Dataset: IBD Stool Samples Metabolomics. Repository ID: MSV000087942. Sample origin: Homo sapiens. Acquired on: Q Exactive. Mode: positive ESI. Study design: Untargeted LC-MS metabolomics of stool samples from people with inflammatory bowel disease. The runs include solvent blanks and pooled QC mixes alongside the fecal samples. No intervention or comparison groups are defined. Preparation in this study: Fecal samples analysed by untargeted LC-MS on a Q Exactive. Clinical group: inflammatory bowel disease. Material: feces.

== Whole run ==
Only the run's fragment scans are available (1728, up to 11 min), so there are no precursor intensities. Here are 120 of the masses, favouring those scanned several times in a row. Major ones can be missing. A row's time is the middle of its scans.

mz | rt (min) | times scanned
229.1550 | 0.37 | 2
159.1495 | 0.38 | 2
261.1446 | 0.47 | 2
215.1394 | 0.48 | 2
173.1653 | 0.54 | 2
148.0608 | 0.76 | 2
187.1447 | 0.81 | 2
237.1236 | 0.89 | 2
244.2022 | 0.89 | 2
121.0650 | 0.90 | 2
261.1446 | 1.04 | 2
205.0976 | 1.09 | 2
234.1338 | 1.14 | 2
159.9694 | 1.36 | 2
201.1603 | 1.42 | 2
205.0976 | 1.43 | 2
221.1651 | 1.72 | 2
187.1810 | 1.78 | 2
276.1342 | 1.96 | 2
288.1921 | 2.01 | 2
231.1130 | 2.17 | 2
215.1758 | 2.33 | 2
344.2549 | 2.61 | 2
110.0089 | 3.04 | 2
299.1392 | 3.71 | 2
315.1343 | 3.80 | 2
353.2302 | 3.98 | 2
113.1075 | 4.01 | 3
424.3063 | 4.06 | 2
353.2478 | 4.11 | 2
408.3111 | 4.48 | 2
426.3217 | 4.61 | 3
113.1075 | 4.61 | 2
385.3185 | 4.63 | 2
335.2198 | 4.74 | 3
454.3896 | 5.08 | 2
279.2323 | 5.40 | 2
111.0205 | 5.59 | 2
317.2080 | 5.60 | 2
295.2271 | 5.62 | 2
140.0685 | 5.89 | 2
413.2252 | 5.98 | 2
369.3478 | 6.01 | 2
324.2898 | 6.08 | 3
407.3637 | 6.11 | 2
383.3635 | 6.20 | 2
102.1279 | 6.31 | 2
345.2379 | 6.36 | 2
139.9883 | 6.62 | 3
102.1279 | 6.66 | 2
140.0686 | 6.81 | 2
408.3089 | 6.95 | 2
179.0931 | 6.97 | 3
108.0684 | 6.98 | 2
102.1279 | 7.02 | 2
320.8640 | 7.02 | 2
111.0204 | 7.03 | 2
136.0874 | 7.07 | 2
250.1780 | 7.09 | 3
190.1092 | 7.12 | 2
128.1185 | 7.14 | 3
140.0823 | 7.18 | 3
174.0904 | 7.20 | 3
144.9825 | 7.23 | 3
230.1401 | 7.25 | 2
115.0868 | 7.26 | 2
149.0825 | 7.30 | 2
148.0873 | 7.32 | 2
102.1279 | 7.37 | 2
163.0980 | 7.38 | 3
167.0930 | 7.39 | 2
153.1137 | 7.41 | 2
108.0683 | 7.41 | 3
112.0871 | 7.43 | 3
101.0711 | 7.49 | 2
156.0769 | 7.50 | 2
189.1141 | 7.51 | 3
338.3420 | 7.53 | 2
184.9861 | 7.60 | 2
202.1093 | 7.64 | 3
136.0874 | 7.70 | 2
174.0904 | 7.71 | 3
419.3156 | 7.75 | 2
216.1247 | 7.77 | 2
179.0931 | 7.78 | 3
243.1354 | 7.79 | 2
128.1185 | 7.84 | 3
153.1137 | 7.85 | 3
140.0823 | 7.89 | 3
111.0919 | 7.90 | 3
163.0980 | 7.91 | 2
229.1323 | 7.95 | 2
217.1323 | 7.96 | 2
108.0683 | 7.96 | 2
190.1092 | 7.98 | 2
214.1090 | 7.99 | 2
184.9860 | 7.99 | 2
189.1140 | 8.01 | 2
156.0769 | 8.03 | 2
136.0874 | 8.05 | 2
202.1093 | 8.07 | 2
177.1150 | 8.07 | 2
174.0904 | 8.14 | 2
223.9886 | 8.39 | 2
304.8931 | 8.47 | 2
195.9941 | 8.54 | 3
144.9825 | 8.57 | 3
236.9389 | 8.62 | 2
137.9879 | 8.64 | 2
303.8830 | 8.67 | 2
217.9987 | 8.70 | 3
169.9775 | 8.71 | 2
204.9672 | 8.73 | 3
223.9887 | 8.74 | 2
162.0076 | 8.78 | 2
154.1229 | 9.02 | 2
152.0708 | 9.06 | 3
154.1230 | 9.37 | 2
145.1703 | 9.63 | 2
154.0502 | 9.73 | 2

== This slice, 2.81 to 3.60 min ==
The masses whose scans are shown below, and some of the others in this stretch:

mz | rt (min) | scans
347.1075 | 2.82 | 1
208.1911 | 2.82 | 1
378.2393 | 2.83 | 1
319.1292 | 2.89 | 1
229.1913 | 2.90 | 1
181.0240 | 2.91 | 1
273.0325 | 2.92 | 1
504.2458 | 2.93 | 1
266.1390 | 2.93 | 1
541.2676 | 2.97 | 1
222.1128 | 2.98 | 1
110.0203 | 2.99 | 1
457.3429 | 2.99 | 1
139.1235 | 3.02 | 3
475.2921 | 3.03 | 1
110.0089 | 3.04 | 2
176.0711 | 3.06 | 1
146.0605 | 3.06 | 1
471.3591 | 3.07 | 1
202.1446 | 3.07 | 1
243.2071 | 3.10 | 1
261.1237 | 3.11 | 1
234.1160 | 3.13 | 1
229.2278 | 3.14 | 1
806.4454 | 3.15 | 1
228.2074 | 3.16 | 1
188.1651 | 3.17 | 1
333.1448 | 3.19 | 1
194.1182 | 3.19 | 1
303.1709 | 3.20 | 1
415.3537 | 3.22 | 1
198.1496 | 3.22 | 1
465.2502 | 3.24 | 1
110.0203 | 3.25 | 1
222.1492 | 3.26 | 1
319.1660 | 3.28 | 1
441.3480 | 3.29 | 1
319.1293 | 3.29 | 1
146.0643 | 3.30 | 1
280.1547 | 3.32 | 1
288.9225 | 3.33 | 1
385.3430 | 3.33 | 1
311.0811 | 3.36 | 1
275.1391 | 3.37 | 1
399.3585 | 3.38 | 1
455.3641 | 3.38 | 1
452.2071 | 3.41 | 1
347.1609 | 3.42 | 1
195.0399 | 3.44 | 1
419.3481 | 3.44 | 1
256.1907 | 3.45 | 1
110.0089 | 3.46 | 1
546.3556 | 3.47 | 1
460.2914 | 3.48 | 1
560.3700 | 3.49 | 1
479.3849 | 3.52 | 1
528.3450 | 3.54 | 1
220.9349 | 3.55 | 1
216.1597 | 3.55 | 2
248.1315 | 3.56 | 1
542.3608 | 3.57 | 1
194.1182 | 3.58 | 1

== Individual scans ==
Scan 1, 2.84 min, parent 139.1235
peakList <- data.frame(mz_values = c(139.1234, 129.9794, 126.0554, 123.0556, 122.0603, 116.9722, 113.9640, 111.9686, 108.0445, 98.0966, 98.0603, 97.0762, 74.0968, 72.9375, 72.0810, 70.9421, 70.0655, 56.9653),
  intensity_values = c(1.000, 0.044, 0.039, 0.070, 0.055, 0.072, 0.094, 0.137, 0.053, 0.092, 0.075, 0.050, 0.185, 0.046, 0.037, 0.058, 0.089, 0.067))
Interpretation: Best ion formula, uncertain: C8H15N2+. The call may need more than this one scan.

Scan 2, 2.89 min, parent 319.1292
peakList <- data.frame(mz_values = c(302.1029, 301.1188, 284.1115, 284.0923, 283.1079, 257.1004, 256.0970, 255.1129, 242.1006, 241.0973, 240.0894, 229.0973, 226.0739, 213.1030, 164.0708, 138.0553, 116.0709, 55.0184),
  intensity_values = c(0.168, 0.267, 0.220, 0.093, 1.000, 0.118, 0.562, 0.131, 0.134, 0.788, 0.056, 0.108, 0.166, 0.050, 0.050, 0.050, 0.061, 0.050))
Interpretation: C16H19N2O5+; most likely C16H18N2O5 as [M+H]+. No structure assigned.
Possible structures for C16H18N2O5 [M+H]+ (probability):
C=CC1=C(C)C(=O)NC1(O)C=C1NC(=O)C(CCC(=O)O)=C1C: 19%
C=CC1=C(C)C(=O)NC1=CC1(O)NC(=O)C(CCC(=O)O)=C1C: 8%
C=CC1=C(C)C(O)(C=C2NC(=O)C(CCC(=O)O)=C2C)NC1=O: 6%
other: 67%
Peak formulas, by exact mass:
m/z 302.1029 C16H16NO5+
m/z 301.1188 C16H17N2O4+
m/z 284.0923 C16H14NO4+
m/z 283.1079 C16H15N2O3+
m/z 256.0970 C15H14NO3+
m/z 255.1129 C15H15N2O2+
m/z 241.0973 C14H13N2O2+
m/z 229.0973 C13H13N2O2+
m/z 226.0739 C13H10N2O2+•
m/z 213.1030 C13H13N2O+
m/z 164.0708 C9H10NO2+
m/z 138.0553 C7H8NO2+
m/z 116.0709 C5H10NO2+
m/z 55.0184 C3H3O+

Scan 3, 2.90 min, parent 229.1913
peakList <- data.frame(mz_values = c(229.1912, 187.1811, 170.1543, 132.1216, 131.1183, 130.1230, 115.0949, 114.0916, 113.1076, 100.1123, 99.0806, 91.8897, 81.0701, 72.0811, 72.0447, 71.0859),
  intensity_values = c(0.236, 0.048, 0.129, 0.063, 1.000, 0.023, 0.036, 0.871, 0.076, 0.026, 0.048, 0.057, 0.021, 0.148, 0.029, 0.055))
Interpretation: C12H25N2O2+; most likely C12H24N2O2 as [M+H]+. No structure assigned. Likely class: Carboximidic acids and derivatives.
Possible structures for C12H24N2O2 [M+H]+ (probability):
CCCCCC(=O)NCCCCNC(C)=O (in silico): 17%
other: 83%
Peak formulas, by exact mass:
m/z 229.1912 C12H25N2O2+ precursor
m/z 187.1811 C10H23N2O+
m/z 170.1543 C10H20NO+
m/z 131.1183 C6H15N2O+
m/z 114.0916 C6H12NO+
m/z 113.1076 C6H13N2+
m/z 99.0806 C6H11O+
m/z 72.0811 C4H10N+
m/z 71.0859 C5H11+

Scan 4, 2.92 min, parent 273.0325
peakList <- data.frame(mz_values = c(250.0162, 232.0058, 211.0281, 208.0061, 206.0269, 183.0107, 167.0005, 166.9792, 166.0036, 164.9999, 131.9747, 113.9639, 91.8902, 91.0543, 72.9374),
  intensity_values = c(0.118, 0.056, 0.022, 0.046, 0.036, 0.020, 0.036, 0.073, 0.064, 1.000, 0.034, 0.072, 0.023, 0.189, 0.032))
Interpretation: Probably not a sample metabolite as such: iron adduct ion, FeC12H13N2O2+.

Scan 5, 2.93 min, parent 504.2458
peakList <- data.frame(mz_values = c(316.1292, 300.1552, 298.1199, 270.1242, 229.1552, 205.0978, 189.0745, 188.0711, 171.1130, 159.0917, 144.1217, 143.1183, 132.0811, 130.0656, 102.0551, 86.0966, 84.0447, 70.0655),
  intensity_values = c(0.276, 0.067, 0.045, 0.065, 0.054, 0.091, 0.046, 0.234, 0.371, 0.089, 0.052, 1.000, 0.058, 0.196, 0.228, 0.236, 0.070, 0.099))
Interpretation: C24H34N5O7+; most likely C24H33N5O7 as [M+H]+. No structure assigned. Likely class: Polypeptides.
Possible structures for C24H33N5O7 [M+H]+ (probability):
CC(C)CC(NC(=O)CN)C(=O)NC(CCC(=O)O)C(=O)NC(Cc1c[nH]c2ccccc12)C(=O)O (in silico): 6%
CCC(C)C(NC(=O)CN)C(=O)NC(CCC(=O)O)C(=O)NC(Cc1c[nH]c2ccccc12)C(=O)O (in silico): 4%
other: 90%
Peak formulas, by exact mass:
m/z 316.1292 C16H18N3O4+
m/z 300.1552 C13H22N3O5+
m/z 298.1199 C16H16N3O3+
m/z 270.1242 C15H16N3O2+
m/z 229.1552 C11H21N2O3+
m/z 205.0978 C11H13N2O2+
m/z 188.0711 C11H10NO2+
m/z 171.1130 C8H15N2O2+
m/z 159.0917 C10H11N2+
m/z 143.1183 C7H15N2O+
m/z 132.0811 C9H10N+
m/z 130.0656 C9H8N+
m/z 102.0551 C4H8NO2+
m/z 86.0966 C5H12N+
m/z 84.0447 C4H6NO+
m/z 70.0655 C4H8N+

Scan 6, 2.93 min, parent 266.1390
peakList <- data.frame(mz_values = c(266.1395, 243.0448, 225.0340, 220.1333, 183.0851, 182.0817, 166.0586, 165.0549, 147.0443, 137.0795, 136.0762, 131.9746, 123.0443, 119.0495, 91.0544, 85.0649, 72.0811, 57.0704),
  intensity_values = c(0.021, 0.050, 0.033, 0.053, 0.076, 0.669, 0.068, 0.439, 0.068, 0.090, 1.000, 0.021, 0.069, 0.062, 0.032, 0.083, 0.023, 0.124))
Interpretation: The ion is C14H20NO4+. Likely class: Carboxylic acids and derivatives.
Peak formulas, by exact mass:
m/z 266.1395 C14H20NO4+ precursor
m/z 220.1333 C13H18NO2+
m/z 182.0817 C9H12NO3+
m/z 165.0549 C9H9O3+
m/z 147.0443 C9H7O2+
m/z 136.0762 C8H10NO+
m/z 123.0443 C7H7O2+
m/z 119.0495 C8H7O+
m/z 85.0649 C5H9O+
m/z 57.0704 C4H9+

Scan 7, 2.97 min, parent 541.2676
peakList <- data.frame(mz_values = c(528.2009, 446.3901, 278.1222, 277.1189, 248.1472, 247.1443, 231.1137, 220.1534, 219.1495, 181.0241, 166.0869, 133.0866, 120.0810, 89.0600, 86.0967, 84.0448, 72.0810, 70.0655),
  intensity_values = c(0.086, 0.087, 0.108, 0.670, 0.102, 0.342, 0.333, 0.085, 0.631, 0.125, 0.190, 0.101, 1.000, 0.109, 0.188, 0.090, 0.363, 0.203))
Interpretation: C28H37N4O7+; most likely C28H36N4O7 as [M+H]+. No structure assigned.
Possible structures for C28H36N4O7 [M+H]+ (probability):
CC(C)C(NC(=O)C(N)Cc1ccccc1)C(=O)NC(CCC(=O)O)C(=O)NC(Cc1ccccc1)C(=O)O (in silico): 17%
other: 83%
Peak formulas, by exact mass:
m/z 277.1189 C14H17N2O4+
m/z 247.1443 C14H19N2O2+
m/z 231.1137 C13H15N2O2+
m/z 219.1495 C13H19N2O+
m/z 181.0241 C7H5N2O4+
m/z 166.0869 C9H12NO2+
m/z 120.0810 C8H10N+
m/z 86.0967 C5H12N+
m/z 84.0448 C4H6NO+
m/z 72.0810 C4H10N+
m/z 70.0655 C4H8N+

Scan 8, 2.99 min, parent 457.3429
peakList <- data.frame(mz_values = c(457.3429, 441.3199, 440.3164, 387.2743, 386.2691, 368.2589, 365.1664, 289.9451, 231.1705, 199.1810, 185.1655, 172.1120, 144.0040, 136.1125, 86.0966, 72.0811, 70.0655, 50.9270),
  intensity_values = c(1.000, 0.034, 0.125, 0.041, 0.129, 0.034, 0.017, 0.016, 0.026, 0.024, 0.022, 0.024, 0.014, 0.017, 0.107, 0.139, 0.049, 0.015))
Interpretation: The ion is C28H45N2O3+.
Peak formulas, by exact mass:
m/z 457.3429 C28H45N2O3+ precursor
m/z 440.3164 C28H42NO3+
m/z 386.2691 C24H36NO3+
m/z 368.2589 C24H34NO2+
m/z 231.1705 C11H23N2O3+
m/z 199.1810 C11H23N2O+
m/z 185.1655 C10H21N2O+
m/z 172.1120 C12H14N+
m/z 136.1125 C9H14N+
m/z 86.0966 C5H12N+
m/z 72.0811 C4H10N+
m/z 70.0655 C4H8N+

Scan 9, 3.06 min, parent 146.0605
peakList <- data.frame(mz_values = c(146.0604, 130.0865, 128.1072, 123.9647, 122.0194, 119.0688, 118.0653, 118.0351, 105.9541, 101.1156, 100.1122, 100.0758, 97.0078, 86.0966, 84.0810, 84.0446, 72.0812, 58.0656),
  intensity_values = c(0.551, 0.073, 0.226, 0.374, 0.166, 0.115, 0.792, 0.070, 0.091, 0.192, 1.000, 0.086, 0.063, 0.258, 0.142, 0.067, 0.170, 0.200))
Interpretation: Best ion formula, uncertain: C9H8NO+. Much of the strong signal is not assigned to this ion.

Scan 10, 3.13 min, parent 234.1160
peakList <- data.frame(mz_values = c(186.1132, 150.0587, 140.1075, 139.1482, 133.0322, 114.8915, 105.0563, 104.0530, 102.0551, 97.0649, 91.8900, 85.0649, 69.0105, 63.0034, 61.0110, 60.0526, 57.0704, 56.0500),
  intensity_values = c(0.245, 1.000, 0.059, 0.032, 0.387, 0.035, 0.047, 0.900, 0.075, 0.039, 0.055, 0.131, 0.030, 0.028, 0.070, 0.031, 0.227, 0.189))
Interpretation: C10H20NO3S+; most likely C10H19NO3S as [M+H]+. No structure assigned.
Peak formulas, by exact mass:
m/z 186.1132 C9H16NO3+
m/z 150.0587 C5H12NO2S+
m/z 140.1075 C8H14NO+
m/z 133.0322 C5H9O2S+
m/z 104.0530 C4H10NS+
m/z 102.0551 C4H8NO2+
m/z 85.0649 C5H9O+
m/z 61.0110 C2H5S+
m/z 57.0704 C4H9+
m/z 56.0500 C3H6N+

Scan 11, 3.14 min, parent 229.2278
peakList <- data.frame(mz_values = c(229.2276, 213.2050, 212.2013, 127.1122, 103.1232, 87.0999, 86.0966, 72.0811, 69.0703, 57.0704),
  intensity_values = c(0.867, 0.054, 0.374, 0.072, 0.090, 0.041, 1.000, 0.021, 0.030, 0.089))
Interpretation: Level 2: C13H28N2O | [M+H]+ | NCCCCCNC(=O)CCCCCCC.
Peak formulas, by exact mass:
m/z 229.2276 C13H29N2O+ precursor
m/z 212.2013 C13H26NO+
m/z 127.1122 C8H15O+ from *C(=O)CCCCCCC
m/z 103.1232 C5H15N2+ from *NCCCCCN
m/z 86.0966 C5H12N+ from *CCCCCN
m/z 69.0703 C5H9+
m/z 57.0704 C4H9+ from *CCCC

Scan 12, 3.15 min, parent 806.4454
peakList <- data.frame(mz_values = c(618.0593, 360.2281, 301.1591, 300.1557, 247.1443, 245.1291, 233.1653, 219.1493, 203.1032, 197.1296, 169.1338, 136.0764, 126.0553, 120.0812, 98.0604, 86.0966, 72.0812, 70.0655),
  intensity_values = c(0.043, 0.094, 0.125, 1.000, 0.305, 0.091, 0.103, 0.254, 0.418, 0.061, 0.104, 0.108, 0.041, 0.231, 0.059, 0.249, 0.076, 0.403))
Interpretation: C42H60N7O9+; most likely C42H59N7O9 as [M+H]+. No structure assigned. Likely class: Polypeptides.
Peak formulas, by exact mass:
m/z 360.2281 C20H30N3O3+
m/z 300.1557 C13H22N3O5+
m/z 247.1443 C14H19N2O2+
m/z 245.1291 C14H17N2O2+
m/z 233.1653 C14H21N2O+
m/z 219.1493 C13H19N2O+
m/z 203.1032 C8H15N2O4+
m/z 197.1296 C10H17N2O2+
m/z 169.1338 C9H17N2O+
m/z 136.0764 C8H10NO+
m/z 126.0553 C6H8NO2+
m/z 120.0812 C8H10N+
m/z 98.0604 C5H8NO+
m/z 86.0966 C5H12N+
m/z 72.0812 C4H10N+
m/z 70.0655 C4H8N+

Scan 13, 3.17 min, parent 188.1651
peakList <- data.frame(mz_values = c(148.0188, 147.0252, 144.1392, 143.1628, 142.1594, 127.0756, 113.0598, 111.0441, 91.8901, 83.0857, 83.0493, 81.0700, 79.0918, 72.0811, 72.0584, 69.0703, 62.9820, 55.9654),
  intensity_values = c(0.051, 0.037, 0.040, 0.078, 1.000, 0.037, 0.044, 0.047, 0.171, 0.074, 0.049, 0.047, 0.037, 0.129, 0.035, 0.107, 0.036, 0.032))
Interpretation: C10H22NO2+; most likely C10H21NO2 as [M+H]+. No structure assigned. Likely class: Carboxylic acids and derivatives. A better scan would help confirm this.
Peak formulas, by exact mass:
m/z 144.1392 C8H18NO+
m/z 142.1594 C9H20N+
m/z 83.0857 C6H11+
m/z 83.0493 C5H7O+
m/z 81.0700 C6H9+
m/z 72.0811 C4H10N+
m/z 69.0703 C5H9+

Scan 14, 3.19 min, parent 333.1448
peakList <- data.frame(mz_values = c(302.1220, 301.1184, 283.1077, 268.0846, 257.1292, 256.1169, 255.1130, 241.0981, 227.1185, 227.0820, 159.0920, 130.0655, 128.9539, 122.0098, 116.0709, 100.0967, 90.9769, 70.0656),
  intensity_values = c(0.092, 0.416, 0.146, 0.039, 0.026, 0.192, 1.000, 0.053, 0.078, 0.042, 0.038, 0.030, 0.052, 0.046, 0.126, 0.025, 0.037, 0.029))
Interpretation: C17H21N2O5+; most likely C17H20N2O5 as [M+H]+. No structure assigned.
Peak formulas, by exact mass:
m/z 301.1184 C16H17N2O4+
m/z 283.1077 C16H15N2O3+
m/z 255.1130 C15H15N2O2+
m/z 241.0981 C14H13N2O2+
m/z 227.1185 C14H15N2O+
m/z 227.0820 C13H11N2O2+
m/z 116.0709 C5H10NO2+

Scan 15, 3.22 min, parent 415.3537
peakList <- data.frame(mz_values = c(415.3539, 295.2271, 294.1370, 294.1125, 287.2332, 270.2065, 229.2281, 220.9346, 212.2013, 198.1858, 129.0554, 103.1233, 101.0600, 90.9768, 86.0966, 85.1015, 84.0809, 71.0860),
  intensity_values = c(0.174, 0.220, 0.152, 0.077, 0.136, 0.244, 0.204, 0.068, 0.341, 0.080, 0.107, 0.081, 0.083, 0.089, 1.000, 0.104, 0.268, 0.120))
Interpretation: Best ion formula, uncertain: C23H47N2O4+.
Peak formulas, by exact mass:
m/z 415.3539 C23H47N2O4+ precursor
m/z 287.2332 C15H31N2O3+
m/z 270.2065 C15H28NO3+
m/z 229.2281 C13H29N2O+
m/z 212.2013 C13H26NO+
m/z 198.1858 C12H24NO+
m/z 129.0554 C6H9O3+
m/z 103.1233 C5H15N2+
m/z 101.0600 C5H9O2+
m/z 86.0966 C5H12N+
m/z 85.1015 C6H13+
m/z 84.0809 C5H10N+
m/z 71.0860 C5H11+

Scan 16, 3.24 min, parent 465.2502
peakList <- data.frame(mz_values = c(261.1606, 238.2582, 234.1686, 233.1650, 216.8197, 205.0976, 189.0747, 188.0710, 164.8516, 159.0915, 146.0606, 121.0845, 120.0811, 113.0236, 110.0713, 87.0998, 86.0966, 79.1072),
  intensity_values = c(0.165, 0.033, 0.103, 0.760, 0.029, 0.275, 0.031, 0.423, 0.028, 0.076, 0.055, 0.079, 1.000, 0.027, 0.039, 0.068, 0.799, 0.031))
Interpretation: C26H33N4O4+; most likely C26H32N4O4 as [M+H]+. No structure assigned.
Peak formulas, by exact mass:
m/z 261.1606 C15H21N2O2+
m/z 233.1650 C14H21N2O+
m/z 205.0976 C11H13N2O2+
m/z 188.0710 C11H10NO2+
m/z 159.0915 C10H11N2+
m/z 146.0606 C9H8NO+
m/z 120.0811 C8H10N+
m/z 86.0966 C5H12N+

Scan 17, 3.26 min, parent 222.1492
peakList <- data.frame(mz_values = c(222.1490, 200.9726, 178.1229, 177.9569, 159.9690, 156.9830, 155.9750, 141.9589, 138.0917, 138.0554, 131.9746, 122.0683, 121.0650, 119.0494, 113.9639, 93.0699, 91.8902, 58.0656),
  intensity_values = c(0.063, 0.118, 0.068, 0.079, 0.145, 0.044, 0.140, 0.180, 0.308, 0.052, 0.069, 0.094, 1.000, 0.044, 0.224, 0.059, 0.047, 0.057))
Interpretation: The ion is C13H20NO2+. Likely class: Phenols.
Peak formulas, by exact mass:
m/z 222.1490 C13H20NO2+ precursor
m/z 178.1229 C11H16NO+
m/z 138.0917 C8H12NO+
m/z 138.0554 C7H8NO2+
m/z 121.0650 C8H9O+
m/z 119.0494 C8H7O+
m/z 93.0699 C7H9+
m/z 58.0656 C3H8N+

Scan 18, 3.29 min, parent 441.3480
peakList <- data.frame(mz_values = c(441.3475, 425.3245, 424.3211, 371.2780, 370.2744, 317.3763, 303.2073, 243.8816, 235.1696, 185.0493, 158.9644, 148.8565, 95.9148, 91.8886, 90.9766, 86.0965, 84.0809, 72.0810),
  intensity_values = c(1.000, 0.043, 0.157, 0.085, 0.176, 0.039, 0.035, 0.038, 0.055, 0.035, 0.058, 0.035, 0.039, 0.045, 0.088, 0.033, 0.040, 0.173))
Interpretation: The ion is C28H45N2O2+.
Peak formulas, by exact mass:
m/z 441.3475 C28H45N2O2+ precursor
m/z 424.3211 C28H42NO2+
m/z 370.2744 C24H36NO2+
m/z 303.2073 C18H27N2O2+
m/z 235.1696 C15H23O2+
m/z 86.0965 C5H12N+
m/z 84.0809 C5H10N+
m/z 72.0810 C4H10N+

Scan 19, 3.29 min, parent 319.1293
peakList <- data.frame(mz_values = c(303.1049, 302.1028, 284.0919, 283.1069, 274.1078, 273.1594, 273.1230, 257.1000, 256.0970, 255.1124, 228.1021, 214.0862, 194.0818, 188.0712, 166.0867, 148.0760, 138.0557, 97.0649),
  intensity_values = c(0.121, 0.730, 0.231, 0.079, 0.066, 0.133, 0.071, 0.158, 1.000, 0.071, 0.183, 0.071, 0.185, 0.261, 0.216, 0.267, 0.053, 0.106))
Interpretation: The ion is C16H19N2O5+.
Peak formulas, by exact mass:
m/z 302.1028 C16H16NO5+
m/z 284.0919 C16H14NO4+
m/z 274.1078 C15H16NO4+
m/z 273.1230 C15H17N2O3+
m/z 256.0970 C15H14NO3+
m/z 255.1124 C15H15N2O2+
m/z 228.1021 C14H14NO2+
m/z 214.0862 C13H12NO2+
m/z 194.0818 C10H12NO3+
m/z 188.0712 C11H10NO2+
m/z 166.0867 C9H12NO2+
m/z 148.0760 C9H10NO+
m/z 138.0557 C7H8NO2+
m/z 97.0649 C6H9O+

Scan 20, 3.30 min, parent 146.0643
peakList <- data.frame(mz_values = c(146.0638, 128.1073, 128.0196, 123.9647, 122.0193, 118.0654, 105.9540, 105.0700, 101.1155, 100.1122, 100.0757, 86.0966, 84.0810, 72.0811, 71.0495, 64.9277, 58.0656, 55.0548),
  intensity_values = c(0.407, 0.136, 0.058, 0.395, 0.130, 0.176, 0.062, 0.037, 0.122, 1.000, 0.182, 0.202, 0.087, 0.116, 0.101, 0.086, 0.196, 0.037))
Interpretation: Small ions: 100.0757 C5H10NO+, 86.0966 C5H12N+, 84.0810 C5H10N+, 72.0811 C4H10N+, 71.0495 C4H7O+, 58.0656 C3H8N+. Often a marker: 86.0966 (leucine or isoleucine immonium); isomers are possible.

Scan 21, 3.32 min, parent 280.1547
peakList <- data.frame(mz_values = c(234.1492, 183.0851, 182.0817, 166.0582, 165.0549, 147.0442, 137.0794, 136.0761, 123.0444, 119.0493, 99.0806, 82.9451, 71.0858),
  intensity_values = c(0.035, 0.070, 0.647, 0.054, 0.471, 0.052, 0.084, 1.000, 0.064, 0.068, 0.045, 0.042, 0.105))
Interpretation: C15H21NO4, [M+H]+, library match (level 2). SMILES CCCCCC(=O)NC(Cc1ccc(O)cc1)C(=O)O.
Peak formulas, by exact mass:
m/z 234.1492 C14H20NO2+
m/z 182.0817 C9H12NO3+
m/z 165.0549 C9H9O3+ from *C(Cc1ccc(O)cc1)C(=O)O
m/z 147.0442 C9H7O2+
m/z 136.0761 C8H10NO+ tyrosine immonium
m/z 123.0444 C7H7O2+
m/z 119.0493 C8H7O+
m/z 99.0806 C6H11O+
m/z 71.0858 C5H11+ from *CCCCC

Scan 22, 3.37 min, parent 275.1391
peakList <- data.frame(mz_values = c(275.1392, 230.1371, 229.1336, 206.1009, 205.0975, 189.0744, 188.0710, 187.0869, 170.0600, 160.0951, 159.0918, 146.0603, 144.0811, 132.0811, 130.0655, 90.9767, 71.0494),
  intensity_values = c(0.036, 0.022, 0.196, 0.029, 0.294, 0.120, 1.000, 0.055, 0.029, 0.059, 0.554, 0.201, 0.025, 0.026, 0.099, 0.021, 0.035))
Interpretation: C15H19N2O3+; most likely C15H18N2O3 as [M+H]+. No structure assigned. Likely class: Carboxylic acids and derivatives.
Possible structures for C15H18N2O3 [M+H]+ (probability):
3-(1H-indol-3-yl)-2-(2-methylpropanamido)propanoic acid, CC(C)C(=O)NC(Cc1c[nH]c2ccccc12)C(=O)O: 7%
C4:0 N-Acyl Tryptophan, CCCC(=O)NC(Cc1c[nH]c2ccccc12)C(=O)O (in silico): 5%
other: 88%
Peak formulas, by exact mass:
m/z 275.1392 C15H19N2O3+ precursor
m/z 229.1336 C14H17N2O+
m/z 205.0975 C11H13N2O2+
m/z 188.0710 C11H10NO2+
m/z 187.0869 C11H11N2O+
m/z 159.0918 C10H11N2+
m/z 146.0603 C9H8NO+
m/z 130.0655 C9H8N+

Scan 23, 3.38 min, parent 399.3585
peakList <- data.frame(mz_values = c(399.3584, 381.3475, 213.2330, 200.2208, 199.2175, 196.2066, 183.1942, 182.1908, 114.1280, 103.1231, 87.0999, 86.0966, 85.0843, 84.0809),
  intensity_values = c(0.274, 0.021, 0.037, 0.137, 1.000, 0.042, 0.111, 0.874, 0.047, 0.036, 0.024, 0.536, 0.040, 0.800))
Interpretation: Formula only (level 4): C23H46N2O3, [M+H]+.
Peak formulas, by exact mass:
m/z 399.3584 C23H47N2O3+ precursor
m/z 199.2175 C12H27N2+
m/z 196.2066 C13H26N+
m/z 182.1908 C12H24N+
m/z 114.1280 C7H16N+
m/z 86.0966 C5H12N+
m/z 84.0809 C5H10N+

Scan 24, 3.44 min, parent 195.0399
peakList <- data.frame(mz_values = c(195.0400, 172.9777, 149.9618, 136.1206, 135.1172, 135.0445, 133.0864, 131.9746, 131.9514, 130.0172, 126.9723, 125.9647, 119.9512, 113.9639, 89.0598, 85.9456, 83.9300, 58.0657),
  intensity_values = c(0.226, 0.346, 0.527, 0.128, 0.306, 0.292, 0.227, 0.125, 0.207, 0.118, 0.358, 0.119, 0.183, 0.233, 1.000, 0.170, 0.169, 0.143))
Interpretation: Small ions: 89.0598 C4H9O2+. Often a marker: 89.0598 (polyethylene glycol unit); isomers are possible.

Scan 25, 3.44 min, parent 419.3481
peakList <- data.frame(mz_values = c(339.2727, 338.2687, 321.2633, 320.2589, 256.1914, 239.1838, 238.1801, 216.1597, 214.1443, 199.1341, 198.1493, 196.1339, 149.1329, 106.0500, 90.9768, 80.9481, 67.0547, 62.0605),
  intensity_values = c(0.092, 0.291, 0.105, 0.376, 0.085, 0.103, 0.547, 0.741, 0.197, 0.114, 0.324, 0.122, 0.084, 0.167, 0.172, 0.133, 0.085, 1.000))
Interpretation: Best ion formula, uncertain: C22H47N2O5+. This ion alone may not settle the call.
Peak formulas, by exact mass:
m/z 338.2687 C20H36NO3+
m/z 320.2589 C20H34NO2+
m/z 216.1597 C11H22NO3+
m/z 214.1443 C11H20NO3+
m/z 199.1341 C11H19O3+
m/z 198.1493 C11H20NO2+
m/z 196.1339 C11H18NO2+
m/z 149.1329 C11H17+
m/z 106.0500 C3H8NO3+
m/z 67.0547 C5H7+
m/z 62.0605 C2H8NO+

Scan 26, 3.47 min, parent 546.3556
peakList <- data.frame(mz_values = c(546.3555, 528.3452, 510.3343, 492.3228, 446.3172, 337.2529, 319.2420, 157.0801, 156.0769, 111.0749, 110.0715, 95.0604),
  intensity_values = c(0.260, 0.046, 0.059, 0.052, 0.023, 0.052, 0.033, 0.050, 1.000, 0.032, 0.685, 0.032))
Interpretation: C30H48N3O6+; most likely C30H47N3O6 as [M+H]+. No structure assigned.
Possible structures for C30H47N3O6 [M+H]+ (probability):
His-CA, CC(CCC(=O)NC(Cc1cnc[nH]1)C(=O)O)C1CCC2C3C(O)CC4CC(O)CCC4(C)C3CC(O)C12C: 14%
His-bMCA, CC(CCC(=O)NC(Cc1cnc[nH]1)C(=O)O)C1CCC2C3C(O)C(O)C4CC(O)CCC4(C)C3CCC12C (in silico): 8%
other: 78%
Peak formulas, by exact mass:
m/z 546.3555 C30H48N3O6+ precursor
m/z 528.3452 C30H46N3O5+
m/z 510.3343 C30H44N3O4+
m/z 492.3228 C30H42N3O3+
m/z 337.2529 C24H33O+
m/z 156.0769 C6H10N3O2+
m/z 110.0715 C5H8N3+

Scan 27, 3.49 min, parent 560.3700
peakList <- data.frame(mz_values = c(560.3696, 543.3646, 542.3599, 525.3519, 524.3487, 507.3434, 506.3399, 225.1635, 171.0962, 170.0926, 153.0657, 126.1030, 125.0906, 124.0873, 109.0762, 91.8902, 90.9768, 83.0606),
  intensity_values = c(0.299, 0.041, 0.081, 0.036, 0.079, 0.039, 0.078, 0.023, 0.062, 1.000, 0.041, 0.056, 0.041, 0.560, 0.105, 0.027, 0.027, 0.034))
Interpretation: C31H50N3O6+; most likely C31H49N3O6 as [M+H]+. No structure assigned.
Possible structures for C31H49N3O6 [M+H]+ (probability):
CC(CCC(=O)NC(Cc1cncn1C)C(=O)O)C1CCC2C3C(O)CC4CC(O)CCC4(C)C3CC(O)C12C (in silico): 11%
CC(CCC(=O)NC(Cc1cncn1C)C(=O)O)C1CCC2C3C(O)C(O)C4CC(O)CCC4(C)C3CCC12C (in silico): 7%
CC(CCC(=O)NC(Cc1cn(C)cn1)C(=O)O)C1CCC2C3C(O)CC4CC(O)CCC4(C)C3CC(O)C12C (in silico): 4%
other: 78%
Peak formulas, by exact mass:
m/z 560.3696 C31H50N3O6+ precursor
m/z 542.3599 C31H48N3O5+
m/z 524.3487 C31H46N3O4+
m/z 506.3399 C31H44N3O3+
m/z 170.0926 C7H12N3O2+
m/z 153.0657 C7H9N2O2+
m/z 126.1030 C6H12N3+
m/z 124.0873 C6H10N3+
m/z 109.0762 C6H9N2+

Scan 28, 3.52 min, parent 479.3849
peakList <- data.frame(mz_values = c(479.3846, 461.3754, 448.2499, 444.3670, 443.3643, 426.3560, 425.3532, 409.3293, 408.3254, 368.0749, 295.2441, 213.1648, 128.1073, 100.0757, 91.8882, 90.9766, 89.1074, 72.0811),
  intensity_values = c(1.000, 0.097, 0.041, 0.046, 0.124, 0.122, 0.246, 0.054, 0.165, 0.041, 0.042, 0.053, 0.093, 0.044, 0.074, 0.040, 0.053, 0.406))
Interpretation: Likely Putrescine-CA, CC(CCC(=O)NCCCCN)C1CCC2C3C(O)CC4CC(O)CCC4(C)C3CC(O)C12C or a close isomer (C28H50N2O4, [M+H]+). Likely class: Steroids and steroid derivatives.
Possible structures for C28H50N2O4 [M+H]+ (probability):
Putrescine-CA, CC(CCC(=O)NCCCCN)C1CCC2C3C(O)CC4CC(O)CCC4(C)C3CC(O)C12C: 23%
CC(CCC(=O)NCCCCN)C1C(O)CC2C3C(O)CC4CC(O)CCC4(C)C3CCC21C (in silico): 6%
other: 71%
Peak formulas, by exact mass:
m/z 479.3846 C28H51N2O4+ precursor
m/z 461.3754 C28H49N2O3+
m/z 443.3643 C28H47N2O2+
m/z 425.3532 C28H45N2O+
m/z 213.1648 C16H21+
m/z 128.1073 C7H14NO+
m/z 100.0757 C5H10NO+
m/z 89.1074 C4H13N2+
m/z 72.0811 C4H10N+

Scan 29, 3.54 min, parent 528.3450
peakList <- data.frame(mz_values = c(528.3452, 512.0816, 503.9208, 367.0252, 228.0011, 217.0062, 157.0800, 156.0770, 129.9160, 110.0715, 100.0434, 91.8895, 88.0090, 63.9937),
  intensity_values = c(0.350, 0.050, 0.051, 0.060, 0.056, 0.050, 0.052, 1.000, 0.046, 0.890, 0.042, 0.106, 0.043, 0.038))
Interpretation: Elutes with scan 26, and together they fit one molecule, C30H47N3O6, as [M+H]+ there and [M+H-H2O]+ here. From this scan alone: Small ions: 156.0770 C6H10N3O2+, 110.0715 C5H8N3+. Often a marker: 110.0715 (histidine immonium); isomers are possible.

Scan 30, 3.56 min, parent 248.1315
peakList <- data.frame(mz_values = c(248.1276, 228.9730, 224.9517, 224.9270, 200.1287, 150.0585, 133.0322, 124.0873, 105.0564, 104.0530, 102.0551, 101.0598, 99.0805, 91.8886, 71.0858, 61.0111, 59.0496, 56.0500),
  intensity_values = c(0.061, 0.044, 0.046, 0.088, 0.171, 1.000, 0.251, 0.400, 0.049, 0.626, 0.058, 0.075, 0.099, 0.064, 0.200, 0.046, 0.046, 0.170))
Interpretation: [M+H]+ of C11H21NO3S; best candidate, uncertain: Met-C6:0, CCCCCC(=O)NC(CCSC)C(=O)O. Likely class: Carboxylic acids and derivatives.
Possible structures for C11H21NO3S [M+H]+ (probability):
Met-C6:0, CCCCCC(=O)NC(CCSC)C(=O)O: 55%
other: 45%
Peak formulas, by exact mass:
m/z 200.1287 C10H18NO3+
m/z 150.0585 C5H12NO2S+
m/z 133.0322 C5H9O2S+
m/z 104.0530 C4H10NS+
m/z 102.0551 C4H8NO2+
m/z 101.0598 C5H9O2+
m/z 99.0805 C6H11O+
m/z 71.0858 C5H11+
m/z 61.0111 C2H5S+
m/z 59.0496 C3H7O+
m/z 56.0500 C3H6N+

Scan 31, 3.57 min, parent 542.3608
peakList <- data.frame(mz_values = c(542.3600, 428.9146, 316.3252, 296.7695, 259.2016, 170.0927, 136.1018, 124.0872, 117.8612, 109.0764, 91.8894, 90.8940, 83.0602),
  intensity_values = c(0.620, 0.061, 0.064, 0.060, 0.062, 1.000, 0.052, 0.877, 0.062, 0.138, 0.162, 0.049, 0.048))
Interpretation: Comes out with scan 27, and together they fit one molecule, C31H49N3O6, as [M+H]+ there and [M+H-H2O]+ here. Going by this scan only: Small ions: 170.0927 C7H12N3O2+, 124.0872 C6H10N3+, 109.0764 C6H9N2+.

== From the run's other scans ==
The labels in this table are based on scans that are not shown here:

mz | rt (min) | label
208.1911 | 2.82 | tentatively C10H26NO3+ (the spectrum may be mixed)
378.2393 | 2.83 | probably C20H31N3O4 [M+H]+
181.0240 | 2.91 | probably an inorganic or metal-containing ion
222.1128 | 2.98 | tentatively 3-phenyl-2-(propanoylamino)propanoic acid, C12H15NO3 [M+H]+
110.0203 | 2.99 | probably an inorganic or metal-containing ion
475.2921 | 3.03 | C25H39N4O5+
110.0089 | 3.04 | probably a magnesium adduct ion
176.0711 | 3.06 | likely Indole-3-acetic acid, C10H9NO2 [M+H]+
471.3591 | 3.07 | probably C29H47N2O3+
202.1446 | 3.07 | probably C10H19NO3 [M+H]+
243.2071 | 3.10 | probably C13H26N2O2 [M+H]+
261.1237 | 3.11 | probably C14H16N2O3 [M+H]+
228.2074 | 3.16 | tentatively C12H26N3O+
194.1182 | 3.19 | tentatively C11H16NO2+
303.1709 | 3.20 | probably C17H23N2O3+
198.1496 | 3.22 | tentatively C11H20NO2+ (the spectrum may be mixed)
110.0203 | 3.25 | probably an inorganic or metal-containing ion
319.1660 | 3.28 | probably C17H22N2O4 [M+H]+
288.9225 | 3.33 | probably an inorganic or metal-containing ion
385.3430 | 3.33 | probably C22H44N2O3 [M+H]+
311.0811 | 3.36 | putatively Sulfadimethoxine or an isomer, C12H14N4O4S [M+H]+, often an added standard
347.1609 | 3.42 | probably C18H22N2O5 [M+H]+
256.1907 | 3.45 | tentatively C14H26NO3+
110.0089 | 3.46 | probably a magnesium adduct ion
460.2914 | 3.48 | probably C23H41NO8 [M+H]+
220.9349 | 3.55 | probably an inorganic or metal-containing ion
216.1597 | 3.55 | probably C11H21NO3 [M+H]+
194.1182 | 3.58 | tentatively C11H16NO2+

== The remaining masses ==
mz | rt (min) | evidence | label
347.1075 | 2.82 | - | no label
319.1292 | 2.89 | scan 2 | probably C16H18N2O5 [M+H]+
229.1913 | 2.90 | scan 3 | probably C12H24N2O2 [M+H]+
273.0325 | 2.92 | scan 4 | probably an iron adduct ion
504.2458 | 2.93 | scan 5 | probably C24H33N5O7 [M+H]+
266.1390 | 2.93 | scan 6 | C14H20NO4+
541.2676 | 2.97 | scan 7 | probably C28H36N4O7 [M+H]+
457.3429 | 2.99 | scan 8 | C28H45N2O3+
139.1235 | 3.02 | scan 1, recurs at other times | tentatively C8H15N2+ (perhaps background, or a peak's tail)
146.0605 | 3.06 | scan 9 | tentatively C9H8NO+ (the spectrum may be mixed)
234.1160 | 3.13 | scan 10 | probably C10H19NO3S [M+H]+
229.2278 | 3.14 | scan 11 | putatively CCCCCCCC(=O)NCCCCCN, C13H28N2O [M+H]+
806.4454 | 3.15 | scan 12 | probably C42H59N7O9 [M+H]+
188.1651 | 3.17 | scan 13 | probably C10H21NO2 [M+H]+
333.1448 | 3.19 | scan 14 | probably C17H20N2O5 [M+H]+
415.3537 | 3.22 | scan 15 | tentatively C23H47N2O4+
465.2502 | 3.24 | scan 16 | probably C26H32N4O4 [M+H]+
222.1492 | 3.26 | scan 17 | C13H20NO2+
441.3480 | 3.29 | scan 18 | C28H45N2O2+
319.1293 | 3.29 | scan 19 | C16H19N2O5+
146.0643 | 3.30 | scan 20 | no label
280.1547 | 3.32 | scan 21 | putatively CCCCCC(=O)NC(Cc1ccc(O)cc1)C(=O)O, C15H21NO4 [M+H]+
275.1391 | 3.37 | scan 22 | probably C15H18N2O3 [M+H]+
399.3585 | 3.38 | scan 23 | probably C23H46N2O3 [M+H]+
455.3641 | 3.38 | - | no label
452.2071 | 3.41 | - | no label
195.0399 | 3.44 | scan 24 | no label
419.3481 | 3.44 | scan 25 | tentatively C22H47N2O5+
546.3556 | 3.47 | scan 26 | probably C30H47N3O6 [M+H]+
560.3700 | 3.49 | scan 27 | probably C31H49N3O6 [M+H]+
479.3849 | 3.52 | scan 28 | likely Putrescine-CA or an isomer, C28H50N2O4 [M+H]+
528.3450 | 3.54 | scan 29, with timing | probably [M+H-H2O]+ of the molecule that gives 546.3556 (C30H47N3O6)
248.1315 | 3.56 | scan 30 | tentatively Met-C6:0, C11H21NO3S [M+H]+
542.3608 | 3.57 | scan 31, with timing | probably [M+H-H2O]+ of the molecule that gives 560.3700 (C31H49N3O6)

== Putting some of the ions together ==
- At 3.47 min, 2 masses probably come from one molecule, C30H47N3O6: 546.3556 [M+H]+ and 528.3450 [M+H-H2O]+.
- At 3.49 min, 2 masses probably come from one molecule, C31H49N3O6: 560.3700 [M+H]+ and 542.3608 [M+H-H2O]+.